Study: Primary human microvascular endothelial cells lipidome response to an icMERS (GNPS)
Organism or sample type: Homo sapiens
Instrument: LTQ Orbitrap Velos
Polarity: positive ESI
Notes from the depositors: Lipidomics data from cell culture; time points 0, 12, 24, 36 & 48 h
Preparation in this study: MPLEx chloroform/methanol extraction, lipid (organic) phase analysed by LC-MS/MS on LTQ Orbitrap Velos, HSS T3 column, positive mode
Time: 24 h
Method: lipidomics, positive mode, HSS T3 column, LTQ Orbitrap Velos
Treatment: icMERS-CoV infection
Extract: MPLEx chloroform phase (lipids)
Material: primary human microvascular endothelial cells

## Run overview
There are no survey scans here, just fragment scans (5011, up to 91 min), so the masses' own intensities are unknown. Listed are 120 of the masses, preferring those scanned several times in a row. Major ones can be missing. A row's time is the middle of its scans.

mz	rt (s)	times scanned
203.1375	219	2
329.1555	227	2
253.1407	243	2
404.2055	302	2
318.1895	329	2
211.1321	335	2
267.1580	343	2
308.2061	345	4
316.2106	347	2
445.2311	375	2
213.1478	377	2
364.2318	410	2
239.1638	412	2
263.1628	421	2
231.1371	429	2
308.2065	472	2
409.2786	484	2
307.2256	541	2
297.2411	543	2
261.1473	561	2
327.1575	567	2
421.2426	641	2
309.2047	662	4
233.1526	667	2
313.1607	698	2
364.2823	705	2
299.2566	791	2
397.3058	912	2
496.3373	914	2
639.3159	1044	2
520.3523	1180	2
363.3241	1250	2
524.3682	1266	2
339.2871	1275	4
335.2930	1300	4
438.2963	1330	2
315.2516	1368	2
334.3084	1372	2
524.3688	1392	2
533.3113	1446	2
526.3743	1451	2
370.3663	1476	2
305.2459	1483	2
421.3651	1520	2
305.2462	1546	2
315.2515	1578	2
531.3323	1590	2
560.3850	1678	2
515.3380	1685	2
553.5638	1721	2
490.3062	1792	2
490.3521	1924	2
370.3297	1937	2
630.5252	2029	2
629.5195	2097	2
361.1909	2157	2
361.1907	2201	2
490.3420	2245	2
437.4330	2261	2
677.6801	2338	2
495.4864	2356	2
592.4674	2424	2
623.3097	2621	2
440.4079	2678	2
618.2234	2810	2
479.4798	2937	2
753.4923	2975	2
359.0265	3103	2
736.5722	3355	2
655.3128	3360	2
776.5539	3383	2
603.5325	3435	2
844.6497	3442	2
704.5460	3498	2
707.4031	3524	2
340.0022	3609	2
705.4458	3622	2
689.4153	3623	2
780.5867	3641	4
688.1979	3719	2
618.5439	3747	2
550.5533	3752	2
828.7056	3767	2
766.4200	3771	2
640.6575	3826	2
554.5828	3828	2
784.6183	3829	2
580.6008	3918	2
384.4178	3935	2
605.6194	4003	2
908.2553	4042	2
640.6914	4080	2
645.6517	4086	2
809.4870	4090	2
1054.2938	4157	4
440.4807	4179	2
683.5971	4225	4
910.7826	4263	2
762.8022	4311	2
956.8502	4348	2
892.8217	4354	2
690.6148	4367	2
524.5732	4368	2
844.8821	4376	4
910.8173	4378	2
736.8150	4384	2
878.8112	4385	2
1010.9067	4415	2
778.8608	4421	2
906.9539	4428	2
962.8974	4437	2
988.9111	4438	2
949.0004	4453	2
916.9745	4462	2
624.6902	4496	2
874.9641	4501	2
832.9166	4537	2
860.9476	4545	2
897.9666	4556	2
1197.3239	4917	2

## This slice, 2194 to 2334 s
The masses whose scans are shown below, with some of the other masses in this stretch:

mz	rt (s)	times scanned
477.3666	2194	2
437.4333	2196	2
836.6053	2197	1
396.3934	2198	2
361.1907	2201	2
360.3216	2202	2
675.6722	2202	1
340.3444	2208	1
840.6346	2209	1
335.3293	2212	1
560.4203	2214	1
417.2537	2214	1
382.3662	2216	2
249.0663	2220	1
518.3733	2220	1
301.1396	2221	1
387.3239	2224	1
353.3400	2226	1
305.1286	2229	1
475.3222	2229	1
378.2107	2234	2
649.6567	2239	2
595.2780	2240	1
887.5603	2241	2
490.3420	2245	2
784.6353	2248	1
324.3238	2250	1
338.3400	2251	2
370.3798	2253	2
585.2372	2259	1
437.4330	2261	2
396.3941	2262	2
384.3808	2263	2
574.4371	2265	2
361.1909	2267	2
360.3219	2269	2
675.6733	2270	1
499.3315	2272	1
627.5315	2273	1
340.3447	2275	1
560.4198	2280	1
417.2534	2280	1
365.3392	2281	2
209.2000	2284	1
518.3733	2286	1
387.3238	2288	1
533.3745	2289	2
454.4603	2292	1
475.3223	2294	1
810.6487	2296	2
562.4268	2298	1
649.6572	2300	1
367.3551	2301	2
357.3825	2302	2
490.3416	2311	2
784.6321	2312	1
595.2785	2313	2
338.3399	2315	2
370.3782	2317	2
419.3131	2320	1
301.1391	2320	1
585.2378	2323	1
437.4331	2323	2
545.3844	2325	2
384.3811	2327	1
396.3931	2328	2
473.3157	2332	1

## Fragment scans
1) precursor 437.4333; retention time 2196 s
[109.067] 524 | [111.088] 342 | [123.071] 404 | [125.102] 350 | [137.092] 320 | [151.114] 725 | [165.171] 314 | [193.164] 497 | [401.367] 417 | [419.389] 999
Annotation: Composition C29H57O2+; not identified further. A better scan would help confirm this. Some main peaks are unassigned, so the spectrum may be mixed.

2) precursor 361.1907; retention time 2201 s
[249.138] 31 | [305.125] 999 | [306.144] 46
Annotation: Best ion formula, uncertain: C21H30O3P+. A better scan would help confirm this. Some main peaks are unassigned, so the spectrum may be mixed.

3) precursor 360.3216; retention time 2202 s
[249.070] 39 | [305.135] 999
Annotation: Composition C22H43NNaO+; not identified further. This ion alone may not settle the call. Some main peaks are unassigned, so the spectrum may be mixed.

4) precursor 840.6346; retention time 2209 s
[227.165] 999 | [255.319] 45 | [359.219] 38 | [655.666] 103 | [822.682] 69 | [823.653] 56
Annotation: Best ion formula, uncertain: C44H90NO13+. A better scan would help confirm this. (p = 0.54).
Peak formulas, by exact mass:
- 227.165 C16H21N+•

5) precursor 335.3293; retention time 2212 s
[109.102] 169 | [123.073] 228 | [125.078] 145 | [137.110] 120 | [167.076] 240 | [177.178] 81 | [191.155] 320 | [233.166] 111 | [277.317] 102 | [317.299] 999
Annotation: Composition C23H43O+; not identified further. A better scan would help confirm this. Some main peaks are unassigned, so the spectrum may be mixed.

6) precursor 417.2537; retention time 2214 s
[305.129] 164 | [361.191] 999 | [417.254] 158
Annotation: C25H38O3P+; most likely C25H37O3P as [M+H]+. No structure assigned. (p = 0.84). Likely class: Benzene and substituted derivatives. A better scan would help confirm this.
Peak formulas, by exact mass:
- 305.129 C17H22O3P+ (C8H16 lost)
- 361.191 C21H30O3P+ (C4H8 lost)
- 417.254 precursor
Structure candidates for C25H37O3P [M+H]+, most likely first:
- CC(C)(C)c1ccc(OP(C)(=O)Oc2ccc(C(C)(C)C)cc2C(C)(C)C)cc1 (in silico) 0.06
- Cc1ccc(OP(O)Oc2ccc(C(C)(C)C)cc2C(C)(C)C)c(C(C)(C)C)c1 0.04
- Cc1cc(C(C)(C)C)ccc1OP(O)Oc1ccc(C(C)(C)C)cc1C(C)(C)C 0.03
- something else 0.87

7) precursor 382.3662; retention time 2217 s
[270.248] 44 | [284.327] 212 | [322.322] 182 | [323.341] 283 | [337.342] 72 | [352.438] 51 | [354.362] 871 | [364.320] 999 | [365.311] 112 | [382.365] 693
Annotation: Composition C24H48NO2+; not identified further. A better scan would help confirm this. Some main peaks are unassigned, so the spectrum may be mixed.

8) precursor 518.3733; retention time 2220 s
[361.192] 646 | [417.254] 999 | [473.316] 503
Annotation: Precursor loses C2H7N to 473.316. Tentative formulas, best first: C31H53NO3P+, score 0.26.

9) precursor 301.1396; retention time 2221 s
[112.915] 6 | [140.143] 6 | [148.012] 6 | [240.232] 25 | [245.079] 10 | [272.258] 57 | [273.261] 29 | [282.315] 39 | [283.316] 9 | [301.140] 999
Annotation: Best ion formula, uncertain: C16H22NaO4+.

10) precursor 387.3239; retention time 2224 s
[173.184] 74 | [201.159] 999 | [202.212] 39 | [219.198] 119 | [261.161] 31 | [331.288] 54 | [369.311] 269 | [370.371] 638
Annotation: Best ion formula, uncertain: C26H43O2+.

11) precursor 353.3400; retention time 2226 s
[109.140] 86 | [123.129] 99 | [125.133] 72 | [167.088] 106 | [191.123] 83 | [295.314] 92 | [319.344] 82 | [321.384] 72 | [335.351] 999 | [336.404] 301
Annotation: Composition C23H45O2+; not identified further. A better scan would help confirm this. Some main peaks are unassigned, so the spectrum may be mixed.

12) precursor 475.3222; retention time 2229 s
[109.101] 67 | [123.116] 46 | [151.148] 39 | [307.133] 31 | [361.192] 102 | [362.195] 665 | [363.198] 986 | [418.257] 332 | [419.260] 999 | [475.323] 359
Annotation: Precursor loses C4H8 to 419.260. Low-mass fragments fit 109.101 C8H13+.

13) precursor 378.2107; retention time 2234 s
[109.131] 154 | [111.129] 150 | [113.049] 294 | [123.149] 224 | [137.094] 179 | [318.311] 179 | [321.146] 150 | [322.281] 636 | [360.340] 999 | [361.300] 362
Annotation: Unassigned.

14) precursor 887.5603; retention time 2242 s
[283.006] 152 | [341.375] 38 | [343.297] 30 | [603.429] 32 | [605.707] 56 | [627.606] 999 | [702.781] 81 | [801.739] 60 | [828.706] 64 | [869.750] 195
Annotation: C45H85NaO13P+; most likely C45H85O13P as [M+Na]+. No structure assigned. A better scan would help confirm this. (p = 0.92).
Peak formulas, by exact mass:
- 627.606 C43H79O2+

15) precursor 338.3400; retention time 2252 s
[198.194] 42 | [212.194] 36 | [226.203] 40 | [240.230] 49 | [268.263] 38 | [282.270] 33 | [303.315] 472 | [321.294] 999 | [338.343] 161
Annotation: Composition C22H44NO+; not identified further. A better scan would help confirm this. Some main peaks are unassigned, so the spectrum may be mixed.

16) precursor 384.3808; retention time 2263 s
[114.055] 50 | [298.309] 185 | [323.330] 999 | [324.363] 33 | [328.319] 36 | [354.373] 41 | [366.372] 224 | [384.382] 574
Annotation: C24H50NO2+; most likely C24H49NO2 as [M+H]+. No structure assigned. (p = 0.80).
Peak formulas, by exact mass:
- 298.309 C19H40NO+ (C5H10O lost)
- 323.330 C22H43O+ (C2H7NO lost)
- 354.373 C23H48NO+ (CH2O lost)
- 366.372 C24H48NO+ (H2O lost)
- 384.382 precursor
Structure candidates for C24H49NO2 [M+H]+, most likely first:
- NAE 22:0, CCCCCCCCCCCCCCCCCCCCCC(=O)NCCO 0.29
- something else 0.71

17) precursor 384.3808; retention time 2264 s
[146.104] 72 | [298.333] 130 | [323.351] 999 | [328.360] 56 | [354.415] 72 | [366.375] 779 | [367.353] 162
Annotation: Best ion formula, uncertain: C24H50NO2+. A better scan would help confirm this.

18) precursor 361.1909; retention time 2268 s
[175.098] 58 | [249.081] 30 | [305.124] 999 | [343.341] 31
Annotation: Best ion formula, uncertain: C21H30O3P+. A better scan would help confirm this. Some main peaks are unassigned, so the spectrum may be mixed.

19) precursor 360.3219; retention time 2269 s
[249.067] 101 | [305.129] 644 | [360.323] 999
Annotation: Composition C22H43NNaO+; not identified further. This ion alone may not settle the call.

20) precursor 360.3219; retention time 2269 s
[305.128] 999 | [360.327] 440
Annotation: Composition C22H43NNaO+; not identified further. This ion alone may not settle the call. Some main peaks are unassigned, so the spectrum may be mixed.

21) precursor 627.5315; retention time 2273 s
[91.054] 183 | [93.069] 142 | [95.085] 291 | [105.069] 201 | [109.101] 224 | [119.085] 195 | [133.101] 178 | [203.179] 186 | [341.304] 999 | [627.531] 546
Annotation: C41H71O4+; most likely C41H72O5 as [M+H-H2O]+. No structure assigned. (p = 0.95). Likely class: Glycerolipids.
Peak formulas, by exact mass:
- 91.054 C7H7+
- 93.069 C7H9+
- 95.085 C7H11+
- 105.069 C8H9+
- 109.101 C8H13+
- 119.085 C9H11+
- 133.101 C10H13+
- 203.179 C15H23+
- 341.304 C21H41O3+
- 627.531 precursor

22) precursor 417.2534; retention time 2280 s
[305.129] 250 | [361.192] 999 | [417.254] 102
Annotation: C25H38O3P+; most likely C25H37O3P as [M+H]+. No structure assigned. (p = 0.88). Likely class: Benzene and substituted derivatives.
Peak formulas, by exact mass:
- 305.129 C17H22O3P+ (C8H16 lost)
- 361.192 C21H30O3P+ (C4H8 lost)
- 417.254 precursor
Structure candidates for C25H37O3P [M+H]+, most likely first:
- CC(C)(C)c1ccc(OP(C)(=O)Oc2ccc(C(C)(C)C)cc2C(C)(C)C)cc1 (in silico) 0.08
- Cc1ccc(OP(O)Oc2ccc(C(C)(C)C)cc2C(C)(C)C)c(C(C)(C)C)c1 0.05
- Cc1cc(C(C)(C)C)ccc1OP(O)Oc1ccc(C(C)(C)C)cc1C(C)(C)C 0.04
- something else 0.83

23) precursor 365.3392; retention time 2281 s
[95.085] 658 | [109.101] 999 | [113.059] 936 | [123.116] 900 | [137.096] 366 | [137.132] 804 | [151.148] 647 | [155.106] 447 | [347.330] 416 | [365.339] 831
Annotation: Composition C24H45O2+; not identified further. (p = 0.96).
Peak formulas, by exact mass:
- 95.085 C7H11+
- 109.101 C8H13+
- 113.059 C6H9O2+
- 123.116 C9H15+
- 137.096 C9H13O+
- 137.132 C10H17+
- 151.148 C11H19+
- 155.106 C9H15O2+
- 347.330 C24H43O+ (H2O lost)
- 365.339 precursor

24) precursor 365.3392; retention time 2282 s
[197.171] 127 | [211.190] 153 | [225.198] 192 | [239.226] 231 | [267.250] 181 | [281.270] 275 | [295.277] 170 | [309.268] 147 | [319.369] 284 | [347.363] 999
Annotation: Composition C24H45O2+; not identified further. A better scan would help confirm this. Some main peaks are unassigned, so the spectrum may be mixed.

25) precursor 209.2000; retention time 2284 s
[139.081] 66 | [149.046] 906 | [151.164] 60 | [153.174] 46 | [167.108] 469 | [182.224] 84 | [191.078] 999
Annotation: Composition C13H25N2+; not identified further. A better scan would help confirm this. Some main peaks are unassigned, so the spectrum may be mixed.

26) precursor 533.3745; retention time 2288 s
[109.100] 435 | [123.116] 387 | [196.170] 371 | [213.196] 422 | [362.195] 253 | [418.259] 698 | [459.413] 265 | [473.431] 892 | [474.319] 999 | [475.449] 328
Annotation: Low-mass fragments fit 123.116 C9H15+.

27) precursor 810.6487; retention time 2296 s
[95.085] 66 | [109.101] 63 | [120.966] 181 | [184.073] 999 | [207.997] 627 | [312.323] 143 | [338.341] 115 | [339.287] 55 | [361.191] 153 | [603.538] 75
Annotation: Low-mass fragments fit 109.101 C8H13+, 95.085 C7H11+.

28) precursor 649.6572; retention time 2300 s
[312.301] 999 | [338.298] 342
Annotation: Best ion formula, uncertain: C42H85N2O2+. A better scan would help confirm this. (p = 0.78)

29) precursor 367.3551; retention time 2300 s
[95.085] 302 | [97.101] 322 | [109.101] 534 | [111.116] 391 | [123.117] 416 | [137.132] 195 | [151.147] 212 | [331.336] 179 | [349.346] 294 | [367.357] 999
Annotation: Composition C24H47O2+; not identified further. (p = 1.00).
Peak formulas, by exact mass:
- 95.085 C7H11+
- 97.101 C7H13+
- 109.101 C8H13+
- 111.116 C8H15+
- 123.117 C9H15+
- 137.132 C10H17+
- 151.147 C11H19+
- 331.336 C24H43+ (2 H2O lost)
- 349.346 C24H45O+ (H2O lost)
- 367.357 precursor

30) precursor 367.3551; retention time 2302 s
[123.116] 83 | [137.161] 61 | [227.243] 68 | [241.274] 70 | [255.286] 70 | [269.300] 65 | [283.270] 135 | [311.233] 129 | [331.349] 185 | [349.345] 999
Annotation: Tentatively the lipid FA 24:1 (C24H46O2, [M+H]+). (p = 0.56).
Peak formulas, by exact mass:
- 123.116 C9H15+
- 349.345 C24H45O+ (H2O lost)

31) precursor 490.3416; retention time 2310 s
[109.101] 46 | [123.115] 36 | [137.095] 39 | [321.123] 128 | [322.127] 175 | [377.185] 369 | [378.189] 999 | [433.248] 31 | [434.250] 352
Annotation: Best ion formula, uncertain: C29H49NO3P+. This ion alone may not settle the call. Some main peaks are unassigned, so the spectrum may be mixed.

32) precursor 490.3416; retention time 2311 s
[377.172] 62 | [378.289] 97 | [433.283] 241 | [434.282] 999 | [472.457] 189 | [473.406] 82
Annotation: Best ion formula, uncertain: C29H49NO3P+. This ion alone may not settle the call. (p = 0.54).
Peak formulas, by exact mass:
- 434.282 C25H41NO3P+ (C4H8 lost)

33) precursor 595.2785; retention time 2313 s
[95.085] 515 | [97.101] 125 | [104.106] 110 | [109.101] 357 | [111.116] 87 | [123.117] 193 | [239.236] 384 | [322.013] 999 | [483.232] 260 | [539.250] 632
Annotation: Low-mass fragments fit 123.117 C9H15+, 109.101 C8H13+, 104.106 C5H14NO+, 97.101 C7H13+, 95.085 C7H11+.

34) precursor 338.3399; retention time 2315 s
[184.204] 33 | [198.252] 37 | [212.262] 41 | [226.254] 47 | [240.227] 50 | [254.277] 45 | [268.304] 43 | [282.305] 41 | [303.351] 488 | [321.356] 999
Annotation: Composition C22H44NO+; not identified further. A better scan would help confirm this. Some main peaks are unassigned, so the spectrum may be mixed.

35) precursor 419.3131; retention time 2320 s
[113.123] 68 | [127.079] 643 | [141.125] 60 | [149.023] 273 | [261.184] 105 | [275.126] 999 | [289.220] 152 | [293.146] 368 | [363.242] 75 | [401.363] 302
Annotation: Composition C26H43O4+; not identified further. A better scan would help confirm this. Some main peaks are unassigned, so the spectrum may be mixed.

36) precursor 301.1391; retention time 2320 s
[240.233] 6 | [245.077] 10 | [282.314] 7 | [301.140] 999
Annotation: Best ion formula, uncertain: C16H22NaO4+. A better scan would help confirm this.

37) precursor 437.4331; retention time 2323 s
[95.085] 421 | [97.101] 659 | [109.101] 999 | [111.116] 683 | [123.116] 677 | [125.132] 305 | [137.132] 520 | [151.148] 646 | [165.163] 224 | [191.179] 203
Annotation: C29H57O2+; most likely C29H56O2 as [M+H]+. No structure assigned. (p = 0.86).
Peak formulas, by exact mass:
- 95.085 C7H11+
- 97.101 C7H13+
- 109.101 C8H13+
- 111.116 C8H15+
- 123.116 C9H15+
- 125.132 C9H17+
- 137.132 C10H17+
- 151.148 C11H19+
- 165.163 C12H21+
- 191.179 C14H23+

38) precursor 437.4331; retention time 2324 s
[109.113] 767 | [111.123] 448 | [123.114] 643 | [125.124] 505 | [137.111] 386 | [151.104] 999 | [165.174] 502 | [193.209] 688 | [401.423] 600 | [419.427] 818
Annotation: Composition C29H57O2+; not identified further. A better scan would help confirm this. Some main peaks are unassigned, so the spectrum may be mixed.

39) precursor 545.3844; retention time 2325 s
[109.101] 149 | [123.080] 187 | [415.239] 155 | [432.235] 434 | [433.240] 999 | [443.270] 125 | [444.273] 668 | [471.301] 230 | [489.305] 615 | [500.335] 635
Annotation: Low-mass fragments fit 123.080 C8H11O+, 109.101 C8H13+.

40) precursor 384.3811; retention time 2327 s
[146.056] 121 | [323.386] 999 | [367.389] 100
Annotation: Best ion formula, uncertain: C24H50NO2+. A better scan would help confirm this. Some main peaks are unassigned, so the spectrum may be mixed.

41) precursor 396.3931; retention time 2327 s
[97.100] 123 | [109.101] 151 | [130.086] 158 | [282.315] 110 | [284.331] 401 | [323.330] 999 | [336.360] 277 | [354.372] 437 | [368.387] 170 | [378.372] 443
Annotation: Low-mass fragments fit 130.086 C6H12NO2+, 109.101 C8H13+, 97.100 C7H13+.

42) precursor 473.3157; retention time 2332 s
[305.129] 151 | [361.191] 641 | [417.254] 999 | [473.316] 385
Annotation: C29H46O3P+; most likely C29H45O3P as [M+H]+. No structure assigned. (p = 0.70). Likely class: Benzene and substituted derivatives.
Peak formulas, by exact mass:
- 305.129 C17H22O3P+ (C12H24 lost)
- 361.191 C21H30O3P+ (C8H16 lost)
- 417.254 C25H38O3P+ (C4H8 lost)
- 473.316 precursor

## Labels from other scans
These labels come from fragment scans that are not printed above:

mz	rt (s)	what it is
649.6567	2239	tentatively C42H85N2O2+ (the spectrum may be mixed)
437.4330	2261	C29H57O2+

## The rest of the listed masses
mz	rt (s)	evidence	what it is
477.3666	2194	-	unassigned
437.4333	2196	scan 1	probably C29H57O2+ (the spectrum may be mixed)
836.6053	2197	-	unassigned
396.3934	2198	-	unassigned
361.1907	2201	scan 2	tentatively C21H30O3P+ (the spectrum may be mixed)
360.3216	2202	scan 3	probably C22H43NNaO+ (the spectrum may be mixed)
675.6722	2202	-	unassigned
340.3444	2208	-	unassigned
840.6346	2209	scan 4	tentatively C44H90NO13+
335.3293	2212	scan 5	probably C23H43O+ (the spectrum may be mixed)
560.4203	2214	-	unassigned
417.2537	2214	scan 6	probably C25H37O3P [M+H]+
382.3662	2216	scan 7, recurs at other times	probably C24H48NO2+ (the spectrum may be mixed) (perhaps background, or a peak's tail)
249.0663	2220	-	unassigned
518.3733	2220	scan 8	unassigned
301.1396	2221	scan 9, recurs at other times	tentatively C16H22NaO4+ (perhaps background, or a peak's tail)
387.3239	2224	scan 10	tentatively C26H43O2+
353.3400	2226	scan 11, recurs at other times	probably C23H45O2+ (the spectrum may be mixed) (perhaps background, or a peak's tail)
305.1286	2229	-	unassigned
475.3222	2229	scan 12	unassigned
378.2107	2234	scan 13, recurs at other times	unassigned (perhaps background, or a peak's tail)
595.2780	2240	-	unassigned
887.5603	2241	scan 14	probably C45H85O13P [M+Na]+
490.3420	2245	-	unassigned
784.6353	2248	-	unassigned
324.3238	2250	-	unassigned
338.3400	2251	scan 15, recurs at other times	probably C22H44NO+ (the spectrum may be mixed) (perhaps background, or a peak's tail)
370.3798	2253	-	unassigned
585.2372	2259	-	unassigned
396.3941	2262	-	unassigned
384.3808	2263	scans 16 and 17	probably C24H49NO2 [M+H]+
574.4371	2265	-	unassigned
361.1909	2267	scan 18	tentatively C21H30O3P+ (the spectrum may be mixed)
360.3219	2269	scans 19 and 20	probably C22H43NNaO+
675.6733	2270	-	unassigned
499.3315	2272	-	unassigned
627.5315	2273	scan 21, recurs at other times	probably C41H72O5 [M+H-H2O]+ (perhaps background, or a peak's tail)
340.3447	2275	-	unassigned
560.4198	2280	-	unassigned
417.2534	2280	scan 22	probably C25H37O3P [M+H]+
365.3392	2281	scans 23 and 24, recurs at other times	C24H45O2+ (perhaps background, or a peak's tail)
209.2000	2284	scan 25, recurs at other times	probably C13H25N2+ (the spectrum may be mixed) (perhaps background, or a peak's tail)
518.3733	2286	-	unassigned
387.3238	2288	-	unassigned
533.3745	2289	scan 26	unassigned
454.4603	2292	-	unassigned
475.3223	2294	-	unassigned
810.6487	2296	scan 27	unassigned
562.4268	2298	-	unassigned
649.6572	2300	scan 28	tentatively C42H85N2O2+
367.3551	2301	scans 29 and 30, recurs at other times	tentatively FA 24:1, C24H46O2 [M+H]+ (perhaps background, or a peak's tail)
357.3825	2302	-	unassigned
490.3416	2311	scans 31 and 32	tentatively C29H49NO3P+ (the spectrum may be mixed)
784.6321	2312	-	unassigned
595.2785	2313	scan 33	unassigned
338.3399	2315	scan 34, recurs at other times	probably C22H44NO+ (the spectrum may be mixed) (perhaps background, or a peak's tail)
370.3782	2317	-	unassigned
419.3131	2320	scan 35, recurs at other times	probably C26H43O4+ (the spectrum may be mixed) (perhaps background, or a peak's tail)
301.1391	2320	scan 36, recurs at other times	tentatively C16H22NaO4+ (perhaps background, or a peak's tail)
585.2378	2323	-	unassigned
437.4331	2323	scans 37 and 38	probably C29H56O2 [M+H]+
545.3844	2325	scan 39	unassigned
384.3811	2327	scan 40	tentatively C24H50NO2+ (the spectrum may be mixed)
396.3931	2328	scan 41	unassigned
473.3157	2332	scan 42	probably C29H45O3P [M+H]+